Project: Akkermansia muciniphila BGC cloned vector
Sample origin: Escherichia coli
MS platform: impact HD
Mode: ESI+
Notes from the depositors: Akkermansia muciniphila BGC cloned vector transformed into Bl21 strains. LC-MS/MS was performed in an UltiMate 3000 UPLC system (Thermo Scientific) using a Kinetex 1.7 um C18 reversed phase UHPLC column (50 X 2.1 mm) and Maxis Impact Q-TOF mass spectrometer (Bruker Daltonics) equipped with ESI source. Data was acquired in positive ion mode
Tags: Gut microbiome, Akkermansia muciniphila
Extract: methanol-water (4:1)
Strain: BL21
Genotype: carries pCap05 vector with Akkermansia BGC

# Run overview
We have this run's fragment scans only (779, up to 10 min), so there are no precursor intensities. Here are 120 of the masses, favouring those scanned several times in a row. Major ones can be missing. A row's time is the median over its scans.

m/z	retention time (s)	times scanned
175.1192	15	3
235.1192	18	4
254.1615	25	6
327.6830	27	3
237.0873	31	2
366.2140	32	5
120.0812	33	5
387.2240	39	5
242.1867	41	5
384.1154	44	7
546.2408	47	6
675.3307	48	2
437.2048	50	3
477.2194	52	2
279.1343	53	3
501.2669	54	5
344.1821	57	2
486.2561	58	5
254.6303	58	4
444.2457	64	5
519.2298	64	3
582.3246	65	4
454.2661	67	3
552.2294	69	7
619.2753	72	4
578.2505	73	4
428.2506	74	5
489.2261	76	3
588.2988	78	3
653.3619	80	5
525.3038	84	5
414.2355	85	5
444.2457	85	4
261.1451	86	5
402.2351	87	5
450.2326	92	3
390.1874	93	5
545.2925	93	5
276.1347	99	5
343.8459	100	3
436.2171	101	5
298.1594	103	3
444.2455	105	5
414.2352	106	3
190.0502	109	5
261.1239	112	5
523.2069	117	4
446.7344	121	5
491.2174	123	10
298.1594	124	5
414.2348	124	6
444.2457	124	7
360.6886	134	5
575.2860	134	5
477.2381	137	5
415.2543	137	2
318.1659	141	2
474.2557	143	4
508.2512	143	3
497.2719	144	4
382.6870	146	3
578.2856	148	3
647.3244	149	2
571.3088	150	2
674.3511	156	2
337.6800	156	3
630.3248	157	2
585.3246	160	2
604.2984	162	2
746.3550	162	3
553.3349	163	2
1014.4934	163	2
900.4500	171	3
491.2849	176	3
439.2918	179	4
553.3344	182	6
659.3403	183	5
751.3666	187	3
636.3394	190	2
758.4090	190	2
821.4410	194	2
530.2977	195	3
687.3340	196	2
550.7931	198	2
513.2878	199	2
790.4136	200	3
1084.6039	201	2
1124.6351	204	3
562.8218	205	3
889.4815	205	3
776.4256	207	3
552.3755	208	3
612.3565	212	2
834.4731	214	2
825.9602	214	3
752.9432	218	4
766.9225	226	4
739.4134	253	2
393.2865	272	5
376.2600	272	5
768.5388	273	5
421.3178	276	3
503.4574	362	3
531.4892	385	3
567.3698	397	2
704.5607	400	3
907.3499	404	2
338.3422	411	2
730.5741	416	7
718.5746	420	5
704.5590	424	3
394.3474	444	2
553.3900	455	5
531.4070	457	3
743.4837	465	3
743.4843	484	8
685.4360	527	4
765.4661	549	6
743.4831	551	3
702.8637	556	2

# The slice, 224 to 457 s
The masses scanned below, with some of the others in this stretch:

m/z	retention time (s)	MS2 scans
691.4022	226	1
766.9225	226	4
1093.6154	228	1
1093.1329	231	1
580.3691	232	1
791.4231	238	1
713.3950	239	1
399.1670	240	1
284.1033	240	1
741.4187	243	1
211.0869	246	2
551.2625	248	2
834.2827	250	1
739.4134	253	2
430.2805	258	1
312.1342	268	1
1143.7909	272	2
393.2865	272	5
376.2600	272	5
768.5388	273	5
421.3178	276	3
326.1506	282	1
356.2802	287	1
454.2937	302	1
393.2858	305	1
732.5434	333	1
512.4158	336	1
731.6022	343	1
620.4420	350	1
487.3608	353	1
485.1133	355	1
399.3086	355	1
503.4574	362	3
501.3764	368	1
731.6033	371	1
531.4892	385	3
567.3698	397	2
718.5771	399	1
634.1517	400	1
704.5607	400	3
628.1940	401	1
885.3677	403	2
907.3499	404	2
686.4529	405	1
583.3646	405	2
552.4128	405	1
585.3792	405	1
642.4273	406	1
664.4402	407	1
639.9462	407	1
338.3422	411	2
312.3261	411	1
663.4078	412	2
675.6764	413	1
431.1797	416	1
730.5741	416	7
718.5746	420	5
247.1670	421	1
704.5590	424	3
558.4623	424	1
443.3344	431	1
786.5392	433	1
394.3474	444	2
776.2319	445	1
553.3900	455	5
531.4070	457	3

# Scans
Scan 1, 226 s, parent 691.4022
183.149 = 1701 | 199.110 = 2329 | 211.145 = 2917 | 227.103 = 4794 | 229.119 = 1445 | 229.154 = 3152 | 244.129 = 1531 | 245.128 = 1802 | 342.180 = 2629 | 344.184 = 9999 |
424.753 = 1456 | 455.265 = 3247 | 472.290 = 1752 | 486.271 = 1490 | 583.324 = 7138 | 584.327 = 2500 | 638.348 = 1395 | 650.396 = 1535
No confident formula. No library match.

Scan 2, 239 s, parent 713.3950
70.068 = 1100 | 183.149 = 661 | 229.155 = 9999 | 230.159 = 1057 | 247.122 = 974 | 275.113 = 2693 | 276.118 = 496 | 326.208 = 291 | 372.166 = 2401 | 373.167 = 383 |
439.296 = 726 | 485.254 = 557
Ion formula probably C35H53N8O8+. Estimated probability 0.51.
Fragment ions: 183.149: C10H19N2O+; 229.155: C11H21N2O3+; 275.113: C12H19O7+; 372.166: C17H26NO8+

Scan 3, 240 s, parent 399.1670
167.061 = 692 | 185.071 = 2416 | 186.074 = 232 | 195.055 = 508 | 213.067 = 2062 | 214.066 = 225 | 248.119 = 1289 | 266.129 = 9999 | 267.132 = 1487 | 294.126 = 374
C20H23N4O5+; most likely C20H22N4O5 as [M+H]+. No structure assigned. Estimated probability 0.98.
Fragment ions: 167.061: C11H7N2+; 185.071: C11H9N2O+; 195.055: C12H7N2O+; 213.067: C12H9N2O2+; 248.119: C16H14N3+; 266.129: C16H16N3O+
Structure candidates for C20H22N4O5 [M+H]+, most likely first: 0.21 CC(C)C(NC(=O)c1cc2c(cn1)[nH]c1ccccc12)C(=O)NC(CO)C(=O)O (in silico); 0.79 something else

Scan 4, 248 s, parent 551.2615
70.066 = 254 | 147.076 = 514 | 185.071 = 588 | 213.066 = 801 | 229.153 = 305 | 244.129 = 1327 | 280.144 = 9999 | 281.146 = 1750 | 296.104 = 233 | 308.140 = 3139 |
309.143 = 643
C28H35N6O6+; most likely C28H34N6O6 as [M+H]+. No structure assigned. Estimated probability 0.95.
Fragment ions: 185.071: C11H9N2O+; 213.066: C12H9N2O2+; 280.144: C17H18N3O+; 308.140: C18H18N3O2+

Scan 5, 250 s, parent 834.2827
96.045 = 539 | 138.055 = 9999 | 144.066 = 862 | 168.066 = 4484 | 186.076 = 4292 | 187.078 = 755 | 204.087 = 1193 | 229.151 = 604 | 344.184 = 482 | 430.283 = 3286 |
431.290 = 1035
[M+H]+ of C31H53N3O19P2; a weak lead is UDP-3-O-[(3R)-3-hydroxytetradecanoyl]-N-acetyl-glucosamine, CCCCCCCCCCCC(O)CC(=O)OC1C(O)C(CO)OC(OP(=O)(O)OP(=O)(O)OCC2OC(n3ccc(=O)[nH]c3=O)C(O)C2O)C1NC(C)=O or something close to it. Estimated probability 0.53.
Fragment ions: 96.045: C5H6NO+; 138.055: C7H8NO2+; 144.066: C6H10NO3+; 168.066: C8H10NO3+; 186.076: C8H12NO4+; 204.087: C8H14NO5+; 344.184: C13H31NO7P+; 430.283: C22H40NO7+; 431.290: C18H44N2O7P+

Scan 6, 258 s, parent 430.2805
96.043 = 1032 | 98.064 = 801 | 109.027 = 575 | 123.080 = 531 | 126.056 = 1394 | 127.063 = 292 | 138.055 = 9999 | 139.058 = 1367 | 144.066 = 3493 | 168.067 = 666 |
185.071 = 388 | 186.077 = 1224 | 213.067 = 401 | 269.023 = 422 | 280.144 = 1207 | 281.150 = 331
The ion is C22H40NO7+. Estimated probability 0.99. Likely class: Organooxygen compounds.
Fragment ions: 123.080: C8H11O+; 126.056: C6H8NO2+; 138.055: C7H8NO2+; 144.066: C6H10NO3+; 168.067: C8H10NO3+; 186.077: C8H12NO4+
Structure candidates for C22H41NO8 [M+H-H2O]+, most likely first: 0.09 CCCCCCCCCCCC(O)CC(=O)OC1C(O)C(CO)OC(O)C1NC(C)=O; 0.91 something else

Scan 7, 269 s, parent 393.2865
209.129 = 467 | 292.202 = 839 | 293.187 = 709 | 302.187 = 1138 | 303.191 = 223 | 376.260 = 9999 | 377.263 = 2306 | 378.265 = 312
The ion is C21H37N4O3+. Estimated probability 0.97. Likely class: Benzene and substituted derivatives.
Fragment ions: 209.129: C11H17N2O2+; 292.202: C16H26N3O2+; 293.187: C16H25N2O3+; 376.260: C21H34N3O3+ (loss of NH3)

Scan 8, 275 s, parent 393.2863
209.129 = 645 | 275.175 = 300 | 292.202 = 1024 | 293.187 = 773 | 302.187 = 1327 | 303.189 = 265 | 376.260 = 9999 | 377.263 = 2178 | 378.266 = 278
[M+NH4]+ of C21H33N3O3; best candidate, uncertain: CC(C)(C)C(=O)Nc1cc(NC(=O)C(C)(C)C)cc(NC(=O)C(C)(C)C)c1. Estimated probability 0.67.
Fragment ions: 209.129: C11H17N2O2+; 293.187: C16H25N2O3+; 376.260: C21H34N3O3+ (loss of NH3)
Structure candidates for C21H33N3O3 [M+NH4]+, most likely first: 0.67 CC(C)(C)C(=O)Nc1cc(NC(=O)C(C)(C)C)cc(NC(=O)C(C)(C)C)c1; 0.05 N-[3,5-bis(2-methylbutanoylamino)phenyl]-2-methylbutanamide, CCC(C)C(=O)Nc1cc(NC(=O)C(C)CC)cc(NC(=O)C(C)CC)c1; 0.28 something else

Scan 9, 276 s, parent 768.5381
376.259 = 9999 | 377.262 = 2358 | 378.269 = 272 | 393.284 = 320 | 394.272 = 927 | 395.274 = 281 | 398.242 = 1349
Appears at about the same time as scan 8, and together they fit one molecule, C21H33N3O3, as [M+NH4]+ there and [2M+NH4]+ here. [2M+NH4]+ of C21H33N3O3; best candidate, uncertain: CC(C)(C)C(=O)Nc1cc(NC(=O)C(C)(C)C)cc(NC(=O)C(C)(C)C)c1. This ion alone may not settle the call. Estimated probability 0.62.
Fragment ions: 398.242: C18H32N5O5+

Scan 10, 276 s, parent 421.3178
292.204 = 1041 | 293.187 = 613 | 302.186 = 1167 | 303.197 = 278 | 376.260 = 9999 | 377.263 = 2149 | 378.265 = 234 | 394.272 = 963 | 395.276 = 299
Precursor loses C2H7N to 376.260. Ranked ion formulas (unconfirmed): C23H41N4O3+ 0.36. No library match.

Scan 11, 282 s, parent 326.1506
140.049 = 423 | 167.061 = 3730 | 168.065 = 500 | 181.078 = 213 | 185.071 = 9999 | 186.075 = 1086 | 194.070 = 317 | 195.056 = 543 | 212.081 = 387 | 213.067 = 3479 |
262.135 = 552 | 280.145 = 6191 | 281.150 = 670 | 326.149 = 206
C18H20N3O3+; most likely C18H19N3O3 as [M+H]+. No structure assigned. Estimated probability 0.99.
Fragment ions: 140.049: C10H6N+; 167.061: C11H7N2+; 185.071: C11H9N2O+; 195.056: C12H7N2O+; 213.067: C12H9N2O2+; 262.135: C17H16N3+ (loss of CH2O2 + H2O); 280.145: C17H18N3O+ (loss of CH2O2); 326.149: precursor
Structure candidates for C18H19N3O3 [M+H]+, most likely first: 0.12 CCC(C)C(NC(=O)c1cc2c(cn1)[nH]c1ccccc12)C(=O)O; 0.09 CCC(C)C(NC(=O)c1nccc2c1[nH]c1ccccc12)C(=O)O (in silico); 0.05 CC(C)CC(NC(=O)c1cc2c(cn1)[nH]c1ccccc12)C(=O)O; 0.74 something else

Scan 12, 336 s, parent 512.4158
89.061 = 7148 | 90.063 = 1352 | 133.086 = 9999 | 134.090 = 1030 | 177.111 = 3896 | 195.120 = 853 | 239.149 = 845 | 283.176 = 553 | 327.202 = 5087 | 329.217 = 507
C26H58NO8+; most likely C26H54O8 as [M+NH4]+. No structure assigned. Estimated probability 0.92.
Fragment ions: 89.061: C4H9O2+; 133.086: C6H13O3+; 239.149: C10H23O6+; 283.176: C12H27O7+; 327.202: C14H31O8+
Structure candidates for C26H54O8 [M+NH4]+, most likely first: 0.38 Dodecylheptaglycol, CCCCCCCCCCCCOCCOCCOCCOCCOCCOCCOCCO; 0.04 CCCCCCCCCCC(C)OCCOCCOCCOCCOCCOCCOCCO (in silico); 0.04 CCCCCCCC(CCCC)OCCOCCOCCOCCOCCOCCOCCO; 0.54 something else

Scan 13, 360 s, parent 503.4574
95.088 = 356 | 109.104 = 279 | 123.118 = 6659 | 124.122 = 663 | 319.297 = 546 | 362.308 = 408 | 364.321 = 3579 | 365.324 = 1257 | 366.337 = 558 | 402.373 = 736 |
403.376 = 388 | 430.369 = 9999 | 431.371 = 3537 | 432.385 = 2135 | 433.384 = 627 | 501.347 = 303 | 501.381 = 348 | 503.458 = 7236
Ranked ion formulas (unconfirmed): C32H59N2O2+ 0.68. The first would be C32H58N2O2 as [M+H]+. Assuming C32H59N2O2+: fragment formulas: 432.385 C28H50NO2+, 430.369 C28H48NO2+, 402.373 C27H48NO+, 366.337 C23H44NO2+, 364.321 C23H42NO2+, 123.118 C9H15+. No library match.

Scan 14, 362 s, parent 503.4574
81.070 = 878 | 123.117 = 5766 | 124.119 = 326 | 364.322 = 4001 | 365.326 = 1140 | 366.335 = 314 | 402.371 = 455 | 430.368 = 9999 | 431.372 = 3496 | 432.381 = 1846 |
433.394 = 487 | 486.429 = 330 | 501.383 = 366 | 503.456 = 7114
By mass alone: 123.117 C9H15+, 81.070 C6H9+. No confident formula. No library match.

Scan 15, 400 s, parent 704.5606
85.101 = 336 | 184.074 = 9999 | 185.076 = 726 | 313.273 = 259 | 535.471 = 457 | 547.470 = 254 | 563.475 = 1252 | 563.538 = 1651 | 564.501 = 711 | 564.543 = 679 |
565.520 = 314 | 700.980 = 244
Ion formula probably C39H79NO7P+. Estimated probability 0.87. Likely class: Glycerophospholipids.
Fragment ions: 184.074: C5H15NO4P+; 564.501: C35H66NO4+

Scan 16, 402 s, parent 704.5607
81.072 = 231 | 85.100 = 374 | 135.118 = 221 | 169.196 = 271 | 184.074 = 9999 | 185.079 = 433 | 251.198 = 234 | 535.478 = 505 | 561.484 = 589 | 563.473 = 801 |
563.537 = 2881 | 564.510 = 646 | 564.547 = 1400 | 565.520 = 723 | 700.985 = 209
Ion formula probably C39H79NO7P+. Estimated probability 0.87.
Fragment ions: 184.074: C5H15NO4P+; 565.520: C36H69O4+

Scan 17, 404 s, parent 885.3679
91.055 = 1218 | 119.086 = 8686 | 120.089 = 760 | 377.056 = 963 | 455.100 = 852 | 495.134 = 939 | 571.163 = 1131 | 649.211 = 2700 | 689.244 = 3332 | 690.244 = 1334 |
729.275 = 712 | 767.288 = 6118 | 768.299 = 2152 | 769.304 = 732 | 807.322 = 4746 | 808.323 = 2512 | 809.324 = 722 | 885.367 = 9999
[M+H]+ of C53H58O8P2; best candidate, uncertain: CC(C)(c1ccccc1)c1ccc(OP2(=O)OCC3(CO2)COP(=O)(Oc2ccc(C(C)(C)c4ccccc4)cc2C(C)(C)c2ccccc2)OC3)c(C(C)(C)c2ccccc2)c1. Estimated probability 0.55.
Fragment ions: 91.055: C7H7+; 119.086: C9H11+; 377.056: C14H19O8P2+; 495.134: C23H29O8P2+; 689.244: C38H43O8P2+; 729.275: C41H47O8P2+; 767.288: C51H45O3P2+; 807.322: C47H53O8P2+ (loss of C6H6); 885.367: precursor
Structure candidates for C53H58O8P2 [M+H]+, most likely first: 0.55 CC(C)(c1ccccc1)c1ccc(OP2(=O)OCC3(CO2)COP(=O)(Oc2ccc(C(C)(C)c4ccccc4)cc2C(C)(C)c2ccccc2)OC3)c(C(C)(C)c2ccccc2)c1; 0.45 something else

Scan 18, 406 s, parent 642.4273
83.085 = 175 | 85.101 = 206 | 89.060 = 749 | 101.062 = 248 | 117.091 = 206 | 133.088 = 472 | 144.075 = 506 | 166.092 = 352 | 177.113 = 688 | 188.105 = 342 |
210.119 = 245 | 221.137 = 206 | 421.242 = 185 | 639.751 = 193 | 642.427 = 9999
By mass alone: 89.060 C4H9O2+, 85.101 C6H13+. Often a marker: 89.060 (polyethylene glycol unit); isomers are possible. No confident formula. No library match.

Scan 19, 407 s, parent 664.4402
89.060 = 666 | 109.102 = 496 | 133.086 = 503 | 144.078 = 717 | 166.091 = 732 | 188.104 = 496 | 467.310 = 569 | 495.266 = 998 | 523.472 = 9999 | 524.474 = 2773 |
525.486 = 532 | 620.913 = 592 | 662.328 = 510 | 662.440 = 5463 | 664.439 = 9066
By mass alone: 133.086 C6H13O3+, 89.060 C4H9O2+. No confident formula. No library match.

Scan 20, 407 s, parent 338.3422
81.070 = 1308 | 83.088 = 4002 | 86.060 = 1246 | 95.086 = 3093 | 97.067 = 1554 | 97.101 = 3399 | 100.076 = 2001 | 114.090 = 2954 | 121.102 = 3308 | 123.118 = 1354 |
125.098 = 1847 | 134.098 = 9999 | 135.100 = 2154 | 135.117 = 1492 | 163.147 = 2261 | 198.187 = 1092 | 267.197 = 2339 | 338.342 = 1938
The ion is C22H44NO+. This scan alone may not settle the call.

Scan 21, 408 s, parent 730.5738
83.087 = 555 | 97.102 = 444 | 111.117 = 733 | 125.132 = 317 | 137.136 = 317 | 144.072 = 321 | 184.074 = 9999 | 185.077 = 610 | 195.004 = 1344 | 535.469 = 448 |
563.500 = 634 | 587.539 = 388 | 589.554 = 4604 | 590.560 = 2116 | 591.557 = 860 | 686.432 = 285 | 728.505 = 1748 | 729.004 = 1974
The ion is C41H81NO7P+. This scan alone may not settle the call.

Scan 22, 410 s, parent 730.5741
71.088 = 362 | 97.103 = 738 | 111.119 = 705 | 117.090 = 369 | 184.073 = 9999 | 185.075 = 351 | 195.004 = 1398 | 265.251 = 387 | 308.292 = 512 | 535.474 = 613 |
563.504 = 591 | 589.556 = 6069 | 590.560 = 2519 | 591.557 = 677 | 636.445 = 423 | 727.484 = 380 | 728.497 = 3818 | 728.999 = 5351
Ion formula probably C41H81NO7P+. This scan alone may not settle the call. Estimated probability 0.81.
Fragment ions: 184.073: C5H15NO4P+; 535.474: C34H63O4+; 563.504: C36H67O4+; 589.556: C39H73O3+

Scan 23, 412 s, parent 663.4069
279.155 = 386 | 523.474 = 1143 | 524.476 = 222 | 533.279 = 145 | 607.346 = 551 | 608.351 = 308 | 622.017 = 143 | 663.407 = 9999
Ion formula probably C35H60NaO10+. This scan alone may not settle the call.

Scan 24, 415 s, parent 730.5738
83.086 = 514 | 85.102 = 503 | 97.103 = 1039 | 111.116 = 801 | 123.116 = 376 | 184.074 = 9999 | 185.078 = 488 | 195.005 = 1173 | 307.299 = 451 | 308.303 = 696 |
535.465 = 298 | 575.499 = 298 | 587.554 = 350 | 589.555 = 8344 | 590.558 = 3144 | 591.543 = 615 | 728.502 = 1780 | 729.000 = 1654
Ion formula probably C41H81NO7P+. Estimated probability 0.83. Likely class: Glycerophospholipids. This scan alone may not settle the call.
Fragment ions: 83.086: C6H11+; 85.102: C6H13+; 184.074: C5H15NO4P+; 589.555: C39H73O3+

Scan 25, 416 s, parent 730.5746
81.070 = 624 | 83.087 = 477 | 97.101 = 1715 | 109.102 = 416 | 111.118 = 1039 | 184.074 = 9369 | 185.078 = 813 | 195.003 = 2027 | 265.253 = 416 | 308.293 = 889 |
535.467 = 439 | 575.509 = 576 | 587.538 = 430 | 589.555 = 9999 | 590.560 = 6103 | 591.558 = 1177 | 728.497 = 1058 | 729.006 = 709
The ion is C41H81NO7P+.

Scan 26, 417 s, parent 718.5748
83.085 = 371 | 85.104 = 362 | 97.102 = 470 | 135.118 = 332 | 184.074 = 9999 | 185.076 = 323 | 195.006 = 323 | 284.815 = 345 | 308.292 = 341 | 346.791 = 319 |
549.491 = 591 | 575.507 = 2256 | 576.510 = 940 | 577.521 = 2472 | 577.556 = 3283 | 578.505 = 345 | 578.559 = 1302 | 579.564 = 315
The ion is C40H81NO7P+. Estimated probability 0.92. Likely class: Glycerophospholipids.
Fragment ions: 97.102: C7H13+; 184.074: C5H15NO4P+; 549.491: C35H65O4+; 575.507: C37H67O4+; 577.521: C37H69O4+; 577.556: C38H73O3+

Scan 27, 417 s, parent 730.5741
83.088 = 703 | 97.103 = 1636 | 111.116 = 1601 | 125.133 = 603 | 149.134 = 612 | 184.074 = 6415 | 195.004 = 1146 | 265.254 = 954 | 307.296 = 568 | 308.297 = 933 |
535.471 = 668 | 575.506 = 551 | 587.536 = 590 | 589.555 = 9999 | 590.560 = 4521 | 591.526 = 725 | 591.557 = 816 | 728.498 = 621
The ion is C41H81NO7P+. Estimated probability 0.99. Likely class: Glycerophospholipids.
Fragment ions: 111.116: C8H15+; 125.133: C9H17+; 184.074: C5H15NO4P+; 265.254: C18H33O+; 308.297: C20H38NO+; 575.506: C37H67O4+; 589.555: C39H73O3+

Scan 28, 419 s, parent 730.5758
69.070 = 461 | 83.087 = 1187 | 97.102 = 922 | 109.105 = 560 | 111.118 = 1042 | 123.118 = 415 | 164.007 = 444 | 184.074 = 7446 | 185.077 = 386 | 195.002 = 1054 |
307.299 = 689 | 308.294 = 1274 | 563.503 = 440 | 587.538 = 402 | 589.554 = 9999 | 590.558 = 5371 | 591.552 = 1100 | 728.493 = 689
Ion formula probably C41H81NO7P+. Estimated probability 0.85. Likely class: Glycerophospholipids. This scan alone may not settle the call.
Fragment ions: 69.070: C5H9+; 83.087: C6H11+; 97.102: C7H13+; 184.074: C5H15NO4P+; 563.503: C36H67O4+

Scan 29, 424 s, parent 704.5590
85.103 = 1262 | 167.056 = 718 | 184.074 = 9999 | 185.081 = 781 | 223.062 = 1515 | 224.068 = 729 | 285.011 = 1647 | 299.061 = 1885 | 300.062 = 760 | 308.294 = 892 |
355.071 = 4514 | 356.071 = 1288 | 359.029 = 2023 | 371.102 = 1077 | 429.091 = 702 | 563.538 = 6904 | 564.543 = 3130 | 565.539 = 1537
Ion formula probably C39H79NO7P+.

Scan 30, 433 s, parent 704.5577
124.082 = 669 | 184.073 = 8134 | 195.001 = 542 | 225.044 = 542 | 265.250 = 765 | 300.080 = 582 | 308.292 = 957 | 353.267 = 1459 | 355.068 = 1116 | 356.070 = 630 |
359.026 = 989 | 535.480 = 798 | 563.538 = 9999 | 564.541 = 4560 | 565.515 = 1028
Ion formula probably C39H79NO7P+. This scan alone may not settle the call.

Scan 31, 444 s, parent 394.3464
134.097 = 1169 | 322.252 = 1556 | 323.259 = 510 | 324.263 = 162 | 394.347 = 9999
The ion is C28H44N+. This scan alone may not settle the call.

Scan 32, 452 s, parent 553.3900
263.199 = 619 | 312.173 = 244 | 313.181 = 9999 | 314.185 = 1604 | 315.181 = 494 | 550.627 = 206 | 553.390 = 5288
C30H58NaO5S+; most likely C30H58O5S as [M+Na]+. No structure assigned. Estimated probability 0.71.
Fragment ions: 263.199: C15H28NaO2+; 313.181: C15H30NaO3S+; 553.390: precursor
Structure candidates for C30H58O5S [M+Na]+, most likely first: 0.37 Didodecyl 3,3'-sulphinylbispropionate, CCCCCCCCCCCCOC(=O)CC[S+]([O-])CCC(=O)OCCCCCCCCCCCC; 0.63 something else

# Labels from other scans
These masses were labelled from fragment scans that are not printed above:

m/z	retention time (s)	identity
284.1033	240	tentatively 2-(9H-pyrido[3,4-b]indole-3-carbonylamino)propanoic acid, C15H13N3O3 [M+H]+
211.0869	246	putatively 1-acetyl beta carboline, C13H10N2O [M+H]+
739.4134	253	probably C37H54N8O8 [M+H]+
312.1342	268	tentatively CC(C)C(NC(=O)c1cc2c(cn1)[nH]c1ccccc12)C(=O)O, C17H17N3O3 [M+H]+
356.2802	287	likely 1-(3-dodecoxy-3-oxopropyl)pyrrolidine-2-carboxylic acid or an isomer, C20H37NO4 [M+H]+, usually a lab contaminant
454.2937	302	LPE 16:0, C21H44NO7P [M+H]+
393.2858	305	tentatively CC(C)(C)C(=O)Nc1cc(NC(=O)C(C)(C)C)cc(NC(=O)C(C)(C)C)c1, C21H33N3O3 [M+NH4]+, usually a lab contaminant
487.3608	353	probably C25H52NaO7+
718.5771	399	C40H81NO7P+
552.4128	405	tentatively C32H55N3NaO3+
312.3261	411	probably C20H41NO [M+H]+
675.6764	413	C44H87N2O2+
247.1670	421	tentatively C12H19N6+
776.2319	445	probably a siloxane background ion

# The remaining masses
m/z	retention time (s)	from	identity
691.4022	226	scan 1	unknown
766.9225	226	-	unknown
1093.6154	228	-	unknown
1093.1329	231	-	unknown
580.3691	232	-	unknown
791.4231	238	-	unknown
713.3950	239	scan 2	tentatively C35H53N8O8+
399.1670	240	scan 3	probably C20H22N4O5 [M+H]+
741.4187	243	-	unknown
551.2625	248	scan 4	probably C28H34N6O6 [M+H]+
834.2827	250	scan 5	tentatively UDP-3-O-[(3R)-3-hydroxytetradecanoyl]-N-acetyl-glucosamine or an isomer, C31H53N3O19P2 [M+H]+
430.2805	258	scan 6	C22H40NO7+
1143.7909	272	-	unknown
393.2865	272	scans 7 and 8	tentatively CC(C)(C)C(=O)Nc1cc(NC(=O)C(C)(C)C)cc(NC(=O)C(C)(C)C)c1, C21H33N3O3 [M+NH4]+, usually a lab contaminant
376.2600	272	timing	probably [M+H]+ of the molecule that gives 393.2865 (C21H33N3O3), usually a lab contaminant
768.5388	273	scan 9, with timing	probably [2M+NH4]+ of the molecule that gives 393.2865 (C21H33N3O3), usually a lab contaminant
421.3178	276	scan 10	unknown
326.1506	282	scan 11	probably C18H19N3O3 [M+H]+
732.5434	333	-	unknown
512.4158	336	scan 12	probably C26H54O8 [M+NH4]+
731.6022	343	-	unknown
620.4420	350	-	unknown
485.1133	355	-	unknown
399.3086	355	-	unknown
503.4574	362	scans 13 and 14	unknown
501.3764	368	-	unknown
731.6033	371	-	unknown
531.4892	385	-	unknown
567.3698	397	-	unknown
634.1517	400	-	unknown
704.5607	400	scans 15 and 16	tentatively C39H79NO7P+
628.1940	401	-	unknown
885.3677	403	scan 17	tentatively CC(C)(c1ccccc1)c1ccc(OP2(=O)OCC3(CO2)COP(=O)(Oc2ccc(C(C)(C)c4ccccc4)cc2C(C)(C)c2ccccc2)OC3)c(C(C)(C)c2ccccc2)c1, C53H58O8P2 [M+H]+, usually a lab contaminant
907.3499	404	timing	probably [M+Na]+ of the molecule that gives 885.3677 (C53H58O8P2), usually a lab contaminant
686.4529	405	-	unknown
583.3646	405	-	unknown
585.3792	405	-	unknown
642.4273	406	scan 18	unknown
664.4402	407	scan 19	unknown
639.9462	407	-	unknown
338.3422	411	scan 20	probably C22H44NO+
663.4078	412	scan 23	tentatively C35H60NaO10+
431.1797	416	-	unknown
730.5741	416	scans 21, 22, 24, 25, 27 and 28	probably C41H81NO7P+
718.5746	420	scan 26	C40H81NO7P+
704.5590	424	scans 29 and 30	tentatively C39H79NO7P+
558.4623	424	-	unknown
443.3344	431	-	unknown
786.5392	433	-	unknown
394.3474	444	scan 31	probably C28H44N+
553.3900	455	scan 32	probably C30H58O5S [M+Na]+
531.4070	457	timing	probably [M+H]+ of the molecule that gives 553.3900 (C30H58O5S)

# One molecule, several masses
- At 272 s, 3 masses probably come from one molecule, tentatively CC(C)(C)C(=O)Nc1cc(NC(=O)C(C)(C)C)cc(NC(=O)C(C)(C)C)c1 (C21H33N3O3), usually a lab contaminant: 393.2865 [M+NH4]+, 376.2600 [M+H]+ and 768.5388 [2M+NH4]+.
- At 403 s, 2 masses probably come from one molecule, tentatively CC(C)(c1ccccc1)c1ccc(OP2(=O)OCC3(CO2)COP(=O)(Oc2ccc(C(C)(C)c4ccccc4)cc2C(C)(C)c2ccccc2)OC3)c(C(C)(C)c2ccccc2)c1 (C53H58O8P2), usually a lab contaminant: 885.3677 [M+H]+ and 907.3499 [M+Na]+.
- At 455 s, 2 masses probably come from one molecule, C30H58O5S: 553.3900 [M+Na]+ and 531.4070 [M+H]+.